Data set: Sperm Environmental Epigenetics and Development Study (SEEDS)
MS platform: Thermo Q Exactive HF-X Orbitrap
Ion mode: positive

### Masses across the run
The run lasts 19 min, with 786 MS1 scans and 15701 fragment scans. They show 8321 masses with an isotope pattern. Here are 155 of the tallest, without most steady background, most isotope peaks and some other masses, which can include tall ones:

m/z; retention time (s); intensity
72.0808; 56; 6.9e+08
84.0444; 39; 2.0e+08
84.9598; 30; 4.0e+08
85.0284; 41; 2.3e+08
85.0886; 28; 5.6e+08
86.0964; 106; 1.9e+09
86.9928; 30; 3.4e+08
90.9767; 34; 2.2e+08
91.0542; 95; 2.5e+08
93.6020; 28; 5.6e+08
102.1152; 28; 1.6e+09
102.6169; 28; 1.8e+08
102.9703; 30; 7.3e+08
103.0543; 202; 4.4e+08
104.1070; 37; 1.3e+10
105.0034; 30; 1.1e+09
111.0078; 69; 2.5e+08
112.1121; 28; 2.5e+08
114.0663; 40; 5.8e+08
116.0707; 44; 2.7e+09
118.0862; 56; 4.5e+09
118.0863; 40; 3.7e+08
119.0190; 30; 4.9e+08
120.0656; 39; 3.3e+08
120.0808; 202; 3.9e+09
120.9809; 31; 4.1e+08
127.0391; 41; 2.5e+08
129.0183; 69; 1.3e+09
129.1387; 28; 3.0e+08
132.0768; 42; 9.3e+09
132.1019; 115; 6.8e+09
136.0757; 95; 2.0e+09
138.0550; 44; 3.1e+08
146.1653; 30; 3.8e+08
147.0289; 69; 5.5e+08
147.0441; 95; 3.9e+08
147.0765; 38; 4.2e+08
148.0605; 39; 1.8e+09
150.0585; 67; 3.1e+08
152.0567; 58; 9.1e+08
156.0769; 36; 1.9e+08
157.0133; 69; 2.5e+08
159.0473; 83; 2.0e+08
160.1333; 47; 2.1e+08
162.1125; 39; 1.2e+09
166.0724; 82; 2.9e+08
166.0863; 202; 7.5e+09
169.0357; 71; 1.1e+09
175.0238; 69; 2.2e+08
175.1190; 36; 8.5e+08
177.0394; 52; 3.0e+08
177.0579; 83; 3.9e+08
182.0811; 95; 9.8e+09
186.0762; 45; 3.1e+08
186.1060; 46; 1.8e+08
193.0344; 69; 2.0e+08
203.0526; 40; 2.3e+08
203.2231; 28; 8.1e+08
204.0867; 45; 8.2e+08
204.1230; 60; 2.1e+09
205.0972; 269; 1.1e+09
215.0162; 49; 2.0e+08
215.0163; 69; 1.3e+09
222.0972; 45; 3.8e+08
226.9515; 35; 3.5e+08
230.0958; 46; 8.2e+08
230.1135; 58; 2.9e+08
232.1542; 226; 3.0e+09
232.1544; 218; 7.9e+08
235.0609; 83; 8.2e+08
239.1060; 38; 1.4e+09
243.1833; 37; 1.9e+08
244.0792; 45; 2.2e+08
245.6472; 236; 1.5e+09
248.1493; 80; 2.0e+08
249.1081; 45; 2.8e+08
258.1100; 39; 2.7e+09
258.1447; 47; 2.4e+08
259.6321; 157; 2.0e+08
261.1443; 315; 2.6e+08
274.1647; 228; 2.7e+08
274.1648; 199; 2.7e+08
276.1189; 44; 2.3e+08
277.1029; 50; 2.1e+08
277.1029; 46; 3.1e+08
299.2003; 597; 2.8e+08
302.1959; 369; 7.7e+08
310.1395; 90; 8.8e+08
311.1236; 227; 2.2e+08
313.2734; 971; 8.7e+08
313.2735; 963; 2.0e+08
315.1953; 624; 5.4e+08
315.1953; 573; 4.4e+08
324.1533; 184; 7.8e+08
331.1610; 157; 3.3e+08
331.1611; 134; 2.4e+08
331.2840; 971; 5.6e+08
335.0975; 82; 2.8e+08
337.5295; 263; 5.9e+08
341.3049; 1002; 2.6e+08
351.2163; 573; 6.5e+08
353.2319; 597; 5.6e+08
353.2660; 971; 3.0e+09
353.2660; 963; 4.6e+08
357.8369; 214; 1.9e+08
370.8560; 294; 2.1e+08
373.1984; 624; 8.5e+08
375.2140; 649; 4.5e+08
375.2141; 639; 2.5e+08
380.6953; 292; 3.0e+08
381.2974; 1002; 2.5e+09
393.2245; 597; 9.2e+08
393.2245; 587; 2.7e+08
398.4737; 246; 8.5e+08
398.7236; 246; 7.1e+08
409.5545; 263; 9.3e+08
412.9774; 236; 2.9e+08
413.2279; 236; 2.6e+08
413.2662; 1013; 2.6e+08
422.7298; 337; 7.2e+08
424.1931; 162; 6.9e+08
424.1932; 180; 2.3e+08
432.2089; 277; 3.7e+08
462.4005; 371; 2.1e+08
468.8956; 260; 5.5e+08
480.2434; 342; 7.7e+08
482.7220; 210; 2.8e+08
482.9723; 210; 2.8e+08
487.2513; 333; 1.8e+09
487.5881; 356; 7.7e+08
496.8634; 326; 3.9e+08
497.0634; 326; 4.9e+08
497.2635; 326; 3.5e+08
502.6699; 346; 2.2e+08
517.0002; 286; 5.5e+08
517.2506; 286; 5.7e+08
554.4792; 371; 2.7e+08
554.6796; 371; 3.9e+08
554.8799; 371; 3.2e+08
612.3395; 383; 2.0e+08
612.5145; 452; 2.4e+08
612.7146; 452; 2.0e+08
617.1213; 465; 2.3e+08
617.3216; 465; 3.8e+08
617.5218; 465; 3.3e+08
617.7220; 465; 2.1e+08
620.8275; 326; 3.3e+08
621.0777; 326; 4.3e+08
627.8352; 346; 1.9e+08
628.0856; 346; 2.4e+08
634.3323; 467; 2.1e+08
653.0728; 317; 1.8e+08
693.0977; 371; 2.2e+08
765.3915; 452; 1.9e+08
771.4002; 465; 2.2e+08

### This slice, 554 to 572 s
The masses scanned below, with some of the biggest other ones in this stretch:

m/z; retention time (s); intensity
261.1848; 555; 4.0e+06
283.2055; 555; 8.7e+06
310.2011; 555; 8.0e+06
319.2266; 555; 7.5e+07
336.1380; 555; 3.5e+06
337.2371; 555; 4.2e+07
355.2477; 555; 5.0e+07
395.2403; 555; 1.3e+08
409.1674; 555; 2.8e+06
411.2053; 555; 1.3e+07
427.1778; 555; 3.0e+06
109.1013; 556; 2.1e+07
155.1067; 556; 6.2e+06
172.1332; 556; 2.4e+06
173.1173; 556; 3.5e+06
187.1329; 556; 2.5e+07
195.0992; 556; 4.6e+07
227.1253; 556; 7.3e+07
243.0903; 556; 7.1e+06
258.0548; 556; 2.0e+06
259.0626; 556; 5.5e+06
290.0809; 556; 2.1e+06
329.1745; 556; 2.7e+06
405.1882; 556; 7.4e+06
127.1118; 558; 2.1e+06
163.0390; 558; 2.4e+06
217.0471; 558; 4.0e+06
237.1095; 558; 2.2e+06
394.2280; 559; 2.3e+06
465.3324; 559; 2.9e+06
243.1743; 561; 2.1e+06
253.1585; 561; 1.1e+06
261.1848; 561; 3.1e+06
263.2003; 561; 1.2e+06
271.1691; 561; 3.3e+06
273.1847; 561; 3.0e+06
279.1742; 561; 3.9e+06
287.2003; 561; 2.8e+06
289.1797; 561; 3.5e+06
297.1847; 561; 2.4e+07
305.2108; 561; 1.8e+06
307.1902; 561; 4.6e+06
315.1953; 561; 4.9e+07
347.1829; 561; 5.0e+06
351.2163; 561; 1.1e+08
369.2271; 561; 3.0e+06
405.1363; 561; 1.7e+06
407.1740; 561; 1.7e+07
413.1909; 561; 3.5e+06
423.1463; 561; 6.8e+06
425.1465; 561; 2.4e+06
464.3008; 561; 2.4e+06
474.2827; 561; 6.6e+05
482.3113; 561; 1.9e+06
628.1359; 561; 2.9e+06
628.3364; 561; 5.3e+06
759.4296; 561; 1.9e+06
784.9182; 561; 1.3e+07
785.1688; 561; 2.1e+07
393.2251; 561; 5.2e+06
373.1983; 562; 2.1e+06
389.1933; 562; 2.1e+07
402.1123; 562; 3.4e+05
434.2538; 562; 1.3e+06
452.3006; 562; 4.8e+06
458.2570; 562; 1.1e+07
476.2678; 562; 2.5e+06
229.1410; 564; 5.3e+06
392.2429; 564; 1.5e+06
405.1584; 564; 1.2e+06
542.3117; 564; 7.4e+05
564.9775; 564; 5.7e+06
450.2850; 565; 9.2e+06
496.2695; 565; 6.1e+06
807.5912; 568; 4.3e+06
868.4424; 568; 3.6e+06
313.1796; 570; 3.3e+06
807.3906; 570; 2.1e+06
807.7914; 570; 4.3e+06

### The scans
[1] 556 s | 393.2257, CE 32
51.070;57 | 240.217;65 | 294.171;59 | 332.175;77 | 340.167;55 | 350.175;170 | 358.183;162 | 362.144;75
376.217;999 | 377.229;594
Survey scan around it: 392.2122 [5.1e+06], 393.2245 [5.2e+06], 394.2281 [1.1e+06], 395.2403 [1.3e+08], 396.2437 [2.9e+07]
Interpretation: Tentative composition C20H34NaO6+. This scan alone may not settle the call. Much of the strong signal is not assigned to this ion.

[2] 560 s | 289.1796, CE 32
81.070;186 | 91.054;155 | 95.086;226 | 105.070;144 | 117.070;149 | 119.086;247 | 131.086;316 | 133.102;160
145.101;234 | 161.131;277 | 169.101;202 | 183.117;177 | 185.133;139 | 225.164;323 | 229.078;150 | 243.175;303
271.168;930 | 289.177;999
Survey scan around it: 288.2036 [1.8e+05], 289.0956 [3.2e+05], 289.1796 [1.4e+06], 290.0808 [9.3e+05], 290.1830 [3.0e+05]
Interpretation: Precursor loses H2O to 271.168, CH2O2 to 243.175, CH2O2 + H2O to 225.164. Low-mass fragments fit 169.101 C13H13+, 145.101 C11H13+, 133.102 C10H13+, 131.086 C10H11+, 119.086 C9H11+, 117.070 C9H9+, 105.070 C8H9+, 95.086 C7H11+, 91.054 C7H7+, 81.070 C6H9+.

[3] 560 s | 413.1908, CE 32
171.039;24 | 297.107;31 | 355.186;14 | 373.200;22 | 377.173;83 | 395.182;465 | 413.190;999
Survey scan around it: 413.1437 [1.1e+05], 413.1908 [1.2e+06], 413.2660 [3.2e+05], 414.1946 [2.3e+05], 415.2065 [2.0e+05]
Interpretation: Not annotated.

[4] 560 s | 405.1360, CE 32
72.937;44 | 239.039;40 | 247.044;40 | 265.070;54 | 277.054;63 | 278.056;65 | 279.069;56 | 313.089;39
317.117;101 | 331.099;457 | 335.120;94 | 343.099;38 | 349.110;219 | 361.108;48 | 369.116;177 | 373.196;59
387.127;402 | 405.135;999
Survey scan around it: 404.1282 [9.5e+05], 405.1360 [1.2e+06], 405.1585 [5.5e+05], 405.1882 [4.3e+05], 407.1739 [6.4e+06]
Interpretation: Precursor loses H2O to 387.127, 2 H2O to 369.116.

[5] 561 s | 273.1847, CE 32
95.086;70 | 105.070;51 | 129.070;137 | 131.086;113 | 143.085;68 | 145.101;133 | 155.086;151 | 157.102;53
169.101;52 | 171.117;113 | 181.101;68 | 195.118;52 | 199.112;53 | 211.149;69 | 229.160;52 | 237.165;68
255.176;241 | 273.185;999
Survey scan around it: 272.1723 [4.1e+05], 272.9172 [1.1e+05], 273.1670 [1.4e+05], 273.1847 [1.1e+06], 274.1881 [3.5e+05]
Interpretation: Composition C18H25O2+; not identified further. Confidence 1.00.
Fragment ions: 273.185 C18H25O2+ precursor; 229.160 C16H21O+ (loss of C2H4O); 211.149 C16H19+ (loss of C2H6O2); 199.112 C14H15O+ (loss of C4H10O); 195.118 C15H15+; 171.117 C13H15+; 169.101 C13H13+; 157.102 C12H13+; 155.086 C12H11+; 145.101 C11H13+; 143.085 C11H11+; 131.086 C10H11+; 129.070 C10H9+; 105.070 C8H9+; 95.086 C7H11+

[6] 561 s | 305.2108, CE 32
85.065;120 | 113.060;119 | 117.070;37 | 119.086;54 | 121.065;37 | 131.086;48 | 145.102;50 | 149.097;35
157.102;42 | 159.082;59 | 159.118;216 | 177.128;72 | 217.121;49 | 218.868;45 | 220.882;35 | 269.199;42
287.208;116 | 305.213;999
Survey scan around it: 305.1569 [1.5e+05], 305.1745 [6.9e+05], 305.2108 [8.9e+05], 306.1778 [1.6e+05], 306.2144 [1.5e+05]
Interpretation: Low-mass fragments fit 157.102 C12H13+, 149.097 C10H13O+, 145.102 C11H13+, 131.086 C10H11+, 121.065 C8H9O+, 119.086 C9H11+, 117.070 C9H9+, 113.060 C6H9O2+, 85.065 C5H9O+.

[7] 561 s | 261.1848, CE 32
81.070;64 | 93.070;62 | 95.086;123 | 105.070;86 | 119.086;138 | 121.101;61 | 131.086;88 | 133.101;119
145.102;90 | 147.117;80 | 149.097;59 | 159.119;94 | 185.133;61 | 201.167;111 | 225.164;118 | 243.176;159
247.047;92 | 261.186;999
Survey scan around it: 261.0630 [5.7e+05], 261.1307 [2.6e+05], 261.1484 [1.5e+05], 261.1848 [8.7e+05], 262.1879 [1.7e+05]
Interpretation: Composition C17H25O2+; not identified further. Confidence 0.99. The spectrum may be mixed.
Fragment ions: 261.186 C17H25O2+ precursor; 225.164 C17H21+ (loss of 2 H2O); 185.133 C14H17+ (loss of C3H8O2); 149.097 C10H13O+; 147.117 C11H15+; 145.102 C11H13+; 133.101 C10H13+; 131.086 C10H11+; 121.101 C9H13+; 119.086 C9H11+; 105.070 C8H9+; 95.086 C7H11+; 93.070 C7H9+; 81.070 C6H9+

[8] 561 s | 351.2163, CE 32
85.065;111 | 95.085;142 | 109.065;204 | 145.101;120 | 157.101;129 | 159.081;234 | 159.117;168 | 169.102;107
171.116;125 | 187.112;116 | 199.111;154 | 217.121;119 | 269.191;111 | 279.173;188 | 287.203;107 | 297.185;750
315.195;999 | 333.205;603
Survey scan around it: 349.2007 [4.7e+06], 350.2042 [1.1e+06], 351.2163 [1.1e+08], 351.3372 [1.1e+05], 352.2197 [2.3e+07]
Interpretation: Likely formula C20H30O5 ([M+H]+, ion C20H31O5+). Confidence 0.74.
Fragment ions: 333.205 C20H29O4+ (loss of H2O); 315.195 C20H27O3+ (loss of 2 H2O); 297.185 C20H25O2+ (loss of 3 H2O); 269.191 C19H25O+; 187.112 C13H15O+; 169.102 C13H13+; 159.117 C12H15+; 159.081 C11H11O+; 157.101 C12H13+; 145.101 C11H13+; 109.065 C7H9O+; 95.085 C7H11+; 85.065 C5H9O+

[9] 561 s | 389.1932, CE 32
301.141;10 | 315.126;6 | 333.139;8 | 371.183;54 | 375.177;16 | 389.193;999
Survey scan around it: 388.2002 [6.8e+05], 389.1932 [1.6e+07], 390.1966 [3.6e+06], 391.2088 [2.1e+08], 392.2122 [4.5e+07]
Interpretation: Likely formula C20H30O6 ([M+Na]+, ion C20H30NaO6+). Confidence 0.71.
Fragment ions: 389.193 C20H30NaO6+ precursor; 375.177 C19H28NaO6+ (loss of CH2); 371.183 C20H28NaO5+ (loss of H2O); 301.141 C16H22NaO4+ (loss of C4H8O2)

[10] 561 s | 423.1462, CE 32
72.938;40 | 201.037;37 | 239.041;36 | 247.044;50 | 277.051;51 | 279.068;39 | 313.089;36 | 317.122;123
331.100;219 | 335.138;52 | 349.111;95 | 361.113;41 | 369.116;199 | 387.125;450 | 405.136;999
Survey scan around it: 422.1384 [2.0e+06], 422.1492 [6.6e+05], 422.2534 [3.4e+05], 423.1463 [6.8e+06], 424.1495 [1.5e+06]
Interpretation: Precursor loses H2O to 405.136, 2 H2O to 387.125, 3 H2O to 369.116.

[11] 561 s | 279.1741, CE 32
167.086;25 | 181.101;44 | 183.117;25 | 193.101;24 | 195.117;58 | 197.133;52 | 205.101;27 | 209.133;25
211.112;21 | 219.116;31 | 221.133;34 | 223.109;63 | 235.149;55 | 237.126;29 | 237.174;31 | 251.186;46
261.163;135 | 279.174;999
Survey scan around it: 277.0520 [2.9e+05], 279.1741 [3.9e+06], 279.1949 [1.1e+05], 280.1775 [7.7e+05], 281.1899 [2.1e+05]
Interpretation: A weak lead: FA 20:8, C20H24O2, [M+H-H2O]+. Confidence 0.54.
Fragment ions: 279.174 C20H23O+ precursor; 261.163 C20H21+ (loss of H2O); 235.149 C18H19+ (loss of C2H4O); 221.133 C17H17+ (loss of C3H6O); 219.116 C17H15+ (loss of C3H8O); 211.112 C15H15O+ (loss of C5H8); 209.133 C16H17+ (loss of C4H6O); 205.101 C16H13+ (loss of C4H10O); 197.133 C15H17+ (loss of C5H6O); 195.117 C15H15+ (loss of C5H8O); 193.101 C15H13+ (loss of C5H10O); 183.117 C14H15+ (loss of C6H8O); 181.101 C14H13+ (loss of C6H10O); 167.086 C13H11+

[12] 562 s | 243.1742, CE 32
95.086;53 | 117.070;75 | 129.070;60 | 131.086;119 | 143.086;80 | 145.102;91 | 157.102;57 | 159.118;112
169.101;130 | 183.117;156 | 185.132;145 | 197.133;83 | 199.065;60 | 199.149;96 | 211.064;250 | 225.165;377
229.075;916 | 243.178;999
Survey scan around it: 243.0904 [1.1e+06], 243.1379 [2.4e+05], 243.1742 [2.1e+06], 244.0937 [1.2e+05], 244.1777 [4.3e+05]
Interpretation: Low-mass fragments fit 169.101 C13H13+, 145.102 C11H13+, 143.086 C11H11+, 131.086 C10H11+, 129.070 C10H9+, 117.070 C9H9+, 95.086 C7H11+.

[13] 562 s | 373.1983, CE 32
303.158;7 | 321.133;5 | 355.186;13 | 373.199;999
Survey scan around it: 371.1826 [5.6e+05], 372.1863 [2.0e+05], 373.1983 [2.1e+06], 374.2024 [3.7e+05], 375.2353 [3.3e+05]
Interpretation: Likely formula C20H30O5 ([M+Na]+, ion C20H30NaO5+).

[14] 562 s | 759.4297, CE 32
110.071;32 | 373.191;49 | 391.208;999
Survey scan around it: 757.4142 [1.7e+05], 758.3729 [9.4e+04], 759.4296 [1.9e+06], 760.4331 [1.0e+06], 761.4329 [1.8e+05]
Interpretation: Tentative composition C40H64NaO12+. Another ion of the same compound would help confirm this. Confidence 0.59.
Fragment ions: 391.208 C20H32NaO6+

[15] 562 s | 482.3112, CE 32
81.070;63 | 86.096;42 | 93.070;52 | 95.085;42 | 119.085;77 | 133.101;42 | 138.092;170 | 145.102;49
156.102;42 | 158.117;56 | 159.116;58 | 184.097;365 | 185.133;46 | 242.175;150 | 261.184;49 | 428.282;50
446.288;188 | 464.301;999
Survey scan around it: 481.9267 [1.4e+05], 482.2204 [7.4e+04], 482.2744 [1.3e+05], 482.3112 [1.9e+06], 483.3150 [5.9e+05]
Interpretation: Composition C26H44NO7+; not identified further. Confidence 0.99.
Fragment ions: 464.301 C26H42NO6+ (loss of H2O); 242.175 C13H24NO3+; 185.133 C14H17+; 184.097 C9H14NO3+; 159.116 C12H15+; 158.117 C8H16NO2+; 156.102 C8H14NO2+; 145.102 C11H13+; 138.092 C8H12NO+; 133.101 C10H13+; 119.085 C9H11+; 95.085 C7H11+; 93.070 C7H9+; 86.096 C5H12N+; 81.070 C6H9+

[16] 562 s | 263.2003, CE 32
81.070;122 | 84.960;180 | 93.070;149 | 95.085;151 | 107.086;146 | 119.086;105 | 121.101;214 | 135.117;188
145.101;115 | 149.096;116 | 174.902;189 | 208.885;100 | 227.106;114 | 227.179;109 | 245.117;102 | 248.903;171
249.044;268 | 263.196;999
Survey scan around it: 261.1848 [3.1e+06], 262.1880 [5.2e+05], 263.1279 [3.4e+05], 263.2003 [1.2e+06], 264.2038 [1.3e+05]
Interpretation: Precursor loses 2 H2O to 227.179. Low-mass fragments fit 149.096 C10H13O+, 145.101 C11H13+, 135.117 C10H15+, 121.101 C9H13+, 119.086 C9H11+, 107.086 C8H11+, 95.085 C7H11+, 93.070 C7H9+, 81.070 C6H9+.

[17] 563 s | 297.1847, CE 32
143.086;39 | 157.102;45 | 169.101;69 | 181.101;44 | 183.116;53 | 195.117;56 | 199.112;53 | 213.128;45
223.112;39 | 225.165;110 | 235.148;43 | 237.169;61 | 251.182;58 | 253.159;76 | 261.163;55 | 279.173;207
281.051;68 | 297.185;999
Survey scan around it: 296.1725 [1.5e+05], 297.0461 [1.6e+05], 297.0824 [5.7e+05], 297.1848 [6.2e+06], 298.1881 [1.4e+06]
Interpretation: Appears at about the same time as scan 11, and the two masses fit one molecule, C20H24O2, as [M+H-H2O]+ there and [M+H]+ here. The ion is then C20H25O2+.
Fragment ions: 297.185 C20H25O2+ precursor; 261.163 C20H21+ (loss of 2 H2O); 253.159 C18H21O+ (loss of C2H4O); 235.148 C18H19+ (loss of C2H6O2); 225.165 C17H21+ (loss of C3H4O2); 223.112 C16H15O+ (loss of C4H10O); 213.128 C15H17O+ (loss of C5H8O); 199.112 C14H15O+ (loss of C6H10O); 195.117 C15H15+; 183.116 C14H15+; 181.101 C14H13+; 169.101 C13H13+; 157.102 C12H13+; 143.086 C11H11+

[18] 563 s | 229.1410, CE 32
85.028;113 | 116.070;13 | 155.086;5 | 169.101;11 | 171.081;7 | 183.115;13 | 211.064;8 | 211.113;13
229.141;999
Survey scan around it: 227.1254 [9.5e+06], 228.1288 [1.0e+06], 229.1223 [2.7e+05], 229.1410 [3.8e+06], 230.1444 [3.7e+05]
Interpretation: Tentative composition C16H19O+. What was isolated is the M+2 isotope of that ion.

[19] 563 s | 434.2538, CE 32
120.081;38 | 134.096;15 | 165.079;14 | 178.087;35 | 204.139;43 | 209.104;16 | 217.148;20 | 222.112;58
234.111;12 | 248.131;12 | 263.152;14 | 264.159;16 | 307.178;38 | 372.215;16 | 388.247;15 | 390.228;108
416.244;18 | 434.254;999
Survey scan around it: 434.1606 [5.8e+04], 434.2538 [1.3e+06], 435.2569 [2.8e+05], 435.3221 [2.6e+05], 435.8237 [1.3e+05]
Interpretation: Tentative composition C24H36NO6+. Confidence 0.76.
Fragment ions: 434.254 C24H36NO6+ precursor; 416.244 C24H34NO5+ (loss of H2O); 390.228 C22H32NO5+ (loss of C2H4O); 388.247 C23H34NO4+ (loss of CH2O2); 307.178 C17H25NO4+•; 263.152 C15H21NO3+•; 222.112 C12H16NO3+; 204.139 C13H18NO+; 178.087 C10H12NO2+; 165.079 C9H11NO2+•; 134.096 C9H12N+; 120.081 C8H10N+

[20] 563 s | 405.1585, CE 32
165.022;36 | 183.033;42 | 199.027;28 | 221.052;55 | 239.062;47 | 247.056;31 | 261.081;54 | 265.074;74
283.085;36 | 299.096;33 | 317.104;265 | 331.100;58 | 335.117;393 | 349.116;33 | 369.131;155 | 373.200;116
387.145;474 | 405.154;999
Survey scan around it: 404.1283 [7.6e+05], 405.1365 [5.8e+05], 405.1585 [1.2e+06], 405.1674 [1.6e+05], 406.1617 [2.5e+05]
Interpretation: Likely iron adduct ion: FeC14H36NO6Cl+. This scan alone may not settle the call. Confidence 0.80.

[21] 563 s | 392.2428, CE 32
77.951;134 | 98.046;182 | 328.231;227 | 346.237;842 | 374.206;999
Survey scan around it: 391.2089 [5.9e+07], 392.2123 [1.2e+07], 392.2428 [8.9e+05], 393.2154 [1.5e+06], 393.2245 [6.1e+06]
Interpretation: Tentative composition C22H34NO5+. This scan alone may not settle the call. The spectrum may be mixed.

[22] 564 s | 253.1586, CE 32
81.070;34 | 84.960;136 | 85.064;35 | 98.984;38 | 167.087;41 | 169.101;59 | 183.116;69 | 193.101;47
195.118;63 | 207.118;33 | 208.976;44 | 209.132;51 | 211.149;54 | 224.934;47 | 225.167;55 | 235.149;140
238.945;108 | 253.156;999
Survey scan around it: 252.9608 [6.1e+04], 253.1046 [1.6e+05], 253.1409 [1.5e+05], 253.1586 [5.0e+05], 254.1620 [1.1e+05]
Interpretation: Precursor loses H2O to 235.149, C2H2O to 211.149. Low-mass fragments fit 169.101 C13H13+, 81.070 C6H9+.

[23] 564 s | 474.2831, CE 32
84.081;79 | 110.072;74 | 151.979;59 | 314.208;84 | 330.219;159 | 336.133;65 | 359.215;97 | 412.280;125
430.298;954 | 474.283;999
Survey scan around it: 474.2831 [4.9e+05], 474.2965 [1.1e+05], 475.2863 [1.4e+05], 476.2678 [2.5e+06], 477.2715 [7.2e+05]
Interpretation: Composition C25H41NNaO6+; not identified further. Another ion of the same compound would help confirm this.

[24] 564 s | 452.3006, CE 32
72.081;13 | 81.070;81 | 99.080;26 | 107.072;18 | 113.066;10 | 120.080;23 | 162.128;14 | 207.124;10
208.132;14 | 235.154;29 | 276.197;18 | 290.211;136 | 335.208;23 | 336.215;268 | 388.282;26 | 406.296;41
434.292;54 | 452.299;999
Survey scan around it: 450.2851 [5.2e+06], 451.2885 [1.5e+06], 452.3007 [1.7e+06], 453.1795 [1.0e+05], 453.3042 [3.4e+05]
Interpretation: Composition C25H42NO6+; not identified further. Confidence 0.97.
Fragment ions: 452.299 C25H42NO6+ precursor; 434.292 C25H40NO5+ (loss of H2O); 406.296 C24H40NO4+ (loss of CH2O2); 290.211 C18H28NO2+; 276.197 C17H26NO2+; 235.154 C11H23O5+; 162.128 C11H16N+; 120.080 C8H10N+; 99.080 C6H11O+; 81.070 C6H9+; 72.081 C4H10N+

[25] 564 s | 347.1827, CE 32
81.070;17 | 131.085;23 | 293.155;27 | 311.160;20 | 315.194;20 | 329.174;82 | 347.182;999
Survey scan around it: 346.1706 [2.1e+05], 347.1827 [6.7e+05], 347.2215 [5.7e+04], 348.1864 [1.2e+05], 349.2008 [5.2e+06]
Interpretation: Tentative composition C18H28NaO5+. This scan alone may not settle the call.

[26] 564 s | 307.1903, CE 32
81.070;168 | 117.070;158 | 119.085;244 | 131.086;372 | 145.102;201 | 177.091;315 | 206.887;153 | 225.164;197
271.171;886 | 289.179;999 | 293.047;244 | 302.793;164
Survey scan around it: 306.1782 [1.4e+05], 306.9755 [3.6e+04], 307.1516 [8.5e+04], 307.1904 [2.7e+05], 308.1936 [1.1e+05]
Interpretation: Composition C18H27O4+; not identified further. This scan alone may not settle the call. Confidence 0.98.
Fragment ions: 289.179 C18H25O3+ (loss of H2O); 225.164 C17H21+; 177.091 C11H13O2+; 145.102 C11H13+; 131.086 C10H11+; 119.085 C9H11+; 117.070 C9H9+; 81.070 C6H9+

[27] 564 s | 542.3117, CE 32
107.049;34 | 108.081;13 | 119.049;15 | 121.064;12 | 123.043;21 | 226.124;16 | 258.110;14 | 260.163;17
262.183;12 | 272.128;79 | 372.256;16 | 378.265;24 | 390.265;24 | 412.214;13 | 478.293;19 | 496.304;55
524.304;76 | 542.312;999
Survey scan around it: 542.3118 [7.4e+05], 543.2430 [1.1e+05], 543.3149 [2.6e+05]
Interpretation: Likely formula C31H43NO7 ([M+H]+, ion C31H44NO7+). Confidence 0.90.
Fragment ions: 542.312 C31H44NO7+ precursor; 496.304 C30H42NO5+ (loss of CH2O2); 478.293 C27H42O7+•; 390.265 C23H36NO4+; 378.265 C22H36NO4+; 272.128 C16H18NO3+; 258.110 C12H18O6+•; 226.124 C15H16NO+; 121.064 C8H9O+; 119.049 C8H7O+; 108.081 C7H10N+; 107.049 C7H7O+

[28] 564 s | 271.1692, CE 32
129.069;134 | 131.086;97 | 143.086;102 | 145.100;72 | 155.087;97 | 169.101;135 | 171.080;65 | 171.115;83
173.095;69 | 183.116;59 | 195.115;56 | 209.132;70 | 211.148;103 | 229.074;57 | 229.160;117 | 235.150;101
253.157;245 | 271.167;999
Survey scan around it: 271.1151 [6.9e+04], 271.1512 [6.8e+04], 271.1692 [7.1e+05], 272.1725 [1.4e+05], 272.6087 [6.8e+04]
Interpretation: Precursor loses C2H4O2 to 211.148. Low-mass fragments fit 169.101 C13H13+, 143.086 C11H11+.

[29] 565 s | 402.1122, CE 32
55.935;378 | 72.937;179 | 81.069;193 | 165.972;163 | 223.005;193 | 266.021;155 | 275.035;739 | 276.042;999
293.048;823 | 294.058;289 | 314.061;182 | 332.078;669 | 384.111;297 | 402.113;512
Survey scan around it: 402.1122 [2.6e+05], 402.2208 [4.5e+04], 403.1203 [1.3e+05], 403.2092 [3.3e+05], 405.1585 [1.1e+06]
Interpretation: Likely iron adduct ion: FeC18H24N3O4+. Confidence 0.65.

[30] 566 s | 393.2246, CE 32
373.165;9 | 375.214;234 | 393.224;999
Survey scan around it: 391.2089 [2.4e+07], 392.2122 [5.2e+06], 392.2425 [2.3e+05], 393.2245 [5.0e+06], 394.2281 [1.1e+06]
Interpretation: Composition C20H34NaO6+; not identified further. Confidence 0.92.
Fragment ions: 393.224 C20H34NaO6+ precursor; 375.214 C20H32NaO5+ (loss of H2O)
Ranked candidates for C20H34O6 [M+Na]+: 6-keto-PGF1a, CCCCCC(O)C=CC1C(O)CC(O)C1CC(=O)CCCCC(=O)O (0.36); grayanotoxin III, CC1(O)CC23CC(O)C4(O)C(CC(O)C4(C)C)C(C)(O)C2CCC1C3O (0.05); CC1(O)CC23CC1CCC2C(C)(O)C1CC(O)C(C)(C)C1(O)C(O)C3O (0.04); not listed (0.55)

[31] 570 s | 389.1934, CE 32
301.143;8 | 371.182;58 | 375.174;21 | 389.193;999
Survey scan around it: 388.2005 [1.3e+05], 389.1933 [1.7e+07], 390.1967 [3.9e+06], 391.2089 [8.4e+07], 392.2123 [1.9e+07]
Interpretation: Likely formula C20H30O6 ([M+Na]+, ion C20H30NaO6+). Confidence 0.74.
Fragment ions: 389.193 C20H30NaO6+ precursor; 371.182 C20H28NaO5+ (loss of H2O); 301.143 C18H21O4+
Ranked candidates for C20H30O6 [M+Na]+: CC(C)C(=O)C1=C(O)C2(O)C(CC3C(C)(C)C(C(C)(C)O)CC32O)C1=O (0.08); not listed (0.92)

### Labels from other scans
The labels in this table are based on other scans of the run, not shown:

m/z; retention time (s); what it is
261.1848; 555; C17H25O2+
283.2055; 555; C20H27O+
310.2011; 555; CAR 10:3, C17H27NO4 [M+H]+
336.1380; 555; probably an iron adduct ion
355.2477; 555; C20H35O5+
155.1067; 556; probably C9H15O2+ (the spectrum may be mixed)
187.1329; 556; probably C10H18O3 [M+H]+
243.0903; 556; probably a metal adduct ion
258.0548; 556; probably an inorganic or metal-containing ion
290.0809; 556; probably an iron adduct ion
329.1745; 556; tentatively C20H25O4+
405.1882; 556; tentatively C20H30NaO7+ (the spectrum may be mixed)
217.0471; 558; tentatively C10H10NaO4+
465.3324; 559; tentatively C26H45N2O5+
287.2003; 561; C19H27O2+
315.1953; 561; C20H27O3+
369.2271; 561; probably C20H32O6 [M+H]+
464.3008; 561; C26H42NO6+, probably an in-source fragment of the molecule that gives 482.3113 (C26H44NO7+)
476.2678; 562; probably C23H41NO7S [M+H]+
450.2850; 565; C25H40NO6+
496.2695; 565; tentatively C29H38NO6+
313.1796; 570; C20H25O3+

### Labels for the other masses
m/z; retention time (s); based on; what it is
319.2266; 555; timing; probably [M+H-2H2O]+ of the molecule that gives 355.2477 (C20H34O5)
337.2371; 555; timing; probably [M+H-H2O]+ of the molecule that gives 355.2477 (C20H34O5)
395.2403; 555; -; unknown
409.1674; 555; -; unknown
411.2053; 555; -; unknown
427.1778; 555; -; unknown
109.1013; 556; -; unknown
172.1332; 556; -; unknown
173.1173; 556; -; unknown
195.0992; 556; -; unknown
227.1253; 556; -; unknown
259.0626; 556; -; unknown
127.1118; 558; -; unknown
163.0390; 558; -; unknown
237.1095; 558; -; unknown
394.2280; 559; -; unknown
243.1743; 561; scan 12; unknown
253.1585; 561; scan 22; unknown
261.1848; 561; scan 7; C17H25O2+ (the spectrum may be mixed)
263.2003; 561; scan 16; unknown
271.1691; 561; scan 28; unknown
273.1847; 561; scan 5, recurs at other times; C18H25O2+ (perhaps background, or a peak's tail)
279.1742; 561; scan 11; tentatively FA 20:8, C20H24O2 [M+H-H2O]+
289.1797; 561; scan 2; unknown
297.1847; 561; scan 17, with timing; probably [M+H]+ of the molecule that gives 279.1742 (tentatively FA 20:8)
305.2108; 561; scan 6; unknown
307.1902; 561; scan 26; probably C18H27O4+
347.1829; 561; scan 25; tentatively C18H28NaO5+
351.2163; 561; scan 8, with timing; probably [M+H-H2O]+ of the molecule that gives 369.2271 (C20H32O6)
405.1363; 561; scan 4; unknown
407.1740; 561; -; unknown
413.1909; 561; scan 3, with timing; probably [M+2Na-H]+ of the molecule that gives 369.2271 (C20H32O6)
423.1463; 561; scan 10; unknown
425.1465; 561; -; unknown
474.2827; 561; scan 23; probably C25H41NNaO6+
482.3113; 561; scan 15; C26H44NO7+
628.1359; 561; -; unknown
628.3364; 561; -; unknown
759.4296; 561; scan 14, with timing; probably [2M+Na]+ of the molecule that gives 369.2271 (C20H32O6)
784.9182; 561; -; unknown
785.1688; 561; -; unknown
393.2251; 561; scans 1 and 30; tentatively C20H34NaO6+ (the spectrum may be mixed)
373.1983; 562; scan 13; probably C20H30O5 [M+Na]+
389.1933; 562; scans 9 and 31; probably C20H30O6 [M+Na]+
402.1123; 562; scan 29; probably an iron adduct ion
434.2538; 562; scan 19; tentatively C24H36NO6+
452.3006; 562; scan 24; C25H42NO6+
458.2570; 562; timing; probably [M+H-H2O]+ of the molecule that gives 476.2678 (C23H41NO7S)
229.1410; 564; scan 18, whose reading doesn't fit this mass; unknown
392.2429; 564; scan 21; tentatively C22H34NO5+ (the spectrum may be mixed)
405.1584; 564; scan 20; probably an iron adduct ion
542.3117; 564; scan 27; probably C31H43NO7 [M+H]+
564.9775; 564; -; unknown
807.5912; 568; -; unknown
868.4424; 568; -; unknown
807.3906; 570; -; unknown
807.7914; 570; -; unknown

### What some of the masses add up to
- At 555 s, 3 masses probably come from one molecule, C20H34O5: 355.2477 [M+H]+, 337.2371 [M+H-H2O]+ and 319.2266 [M+H-2H2O]+.
- At 561 s, 2 masses probably come from one molecule, tentatively FA 20:8 (C20H24O2): 279.1742 [M+H-H2O]+ and 297.1847 [M+H]+.
- At 561 s, 4 masses probably come from one molecule, C20H32O6: 369.2271 [M+H]+, 351.2163 [M+H-H2O]+, 413.1909 [M+2Na-H]+ and 759.4296 [2M+Na]+.
- At 562 s, 2 masses probably come from one molecule, C23H41NO7S: 476.2678 [M+H]+ and 458.2570 [M+H-H2O]+.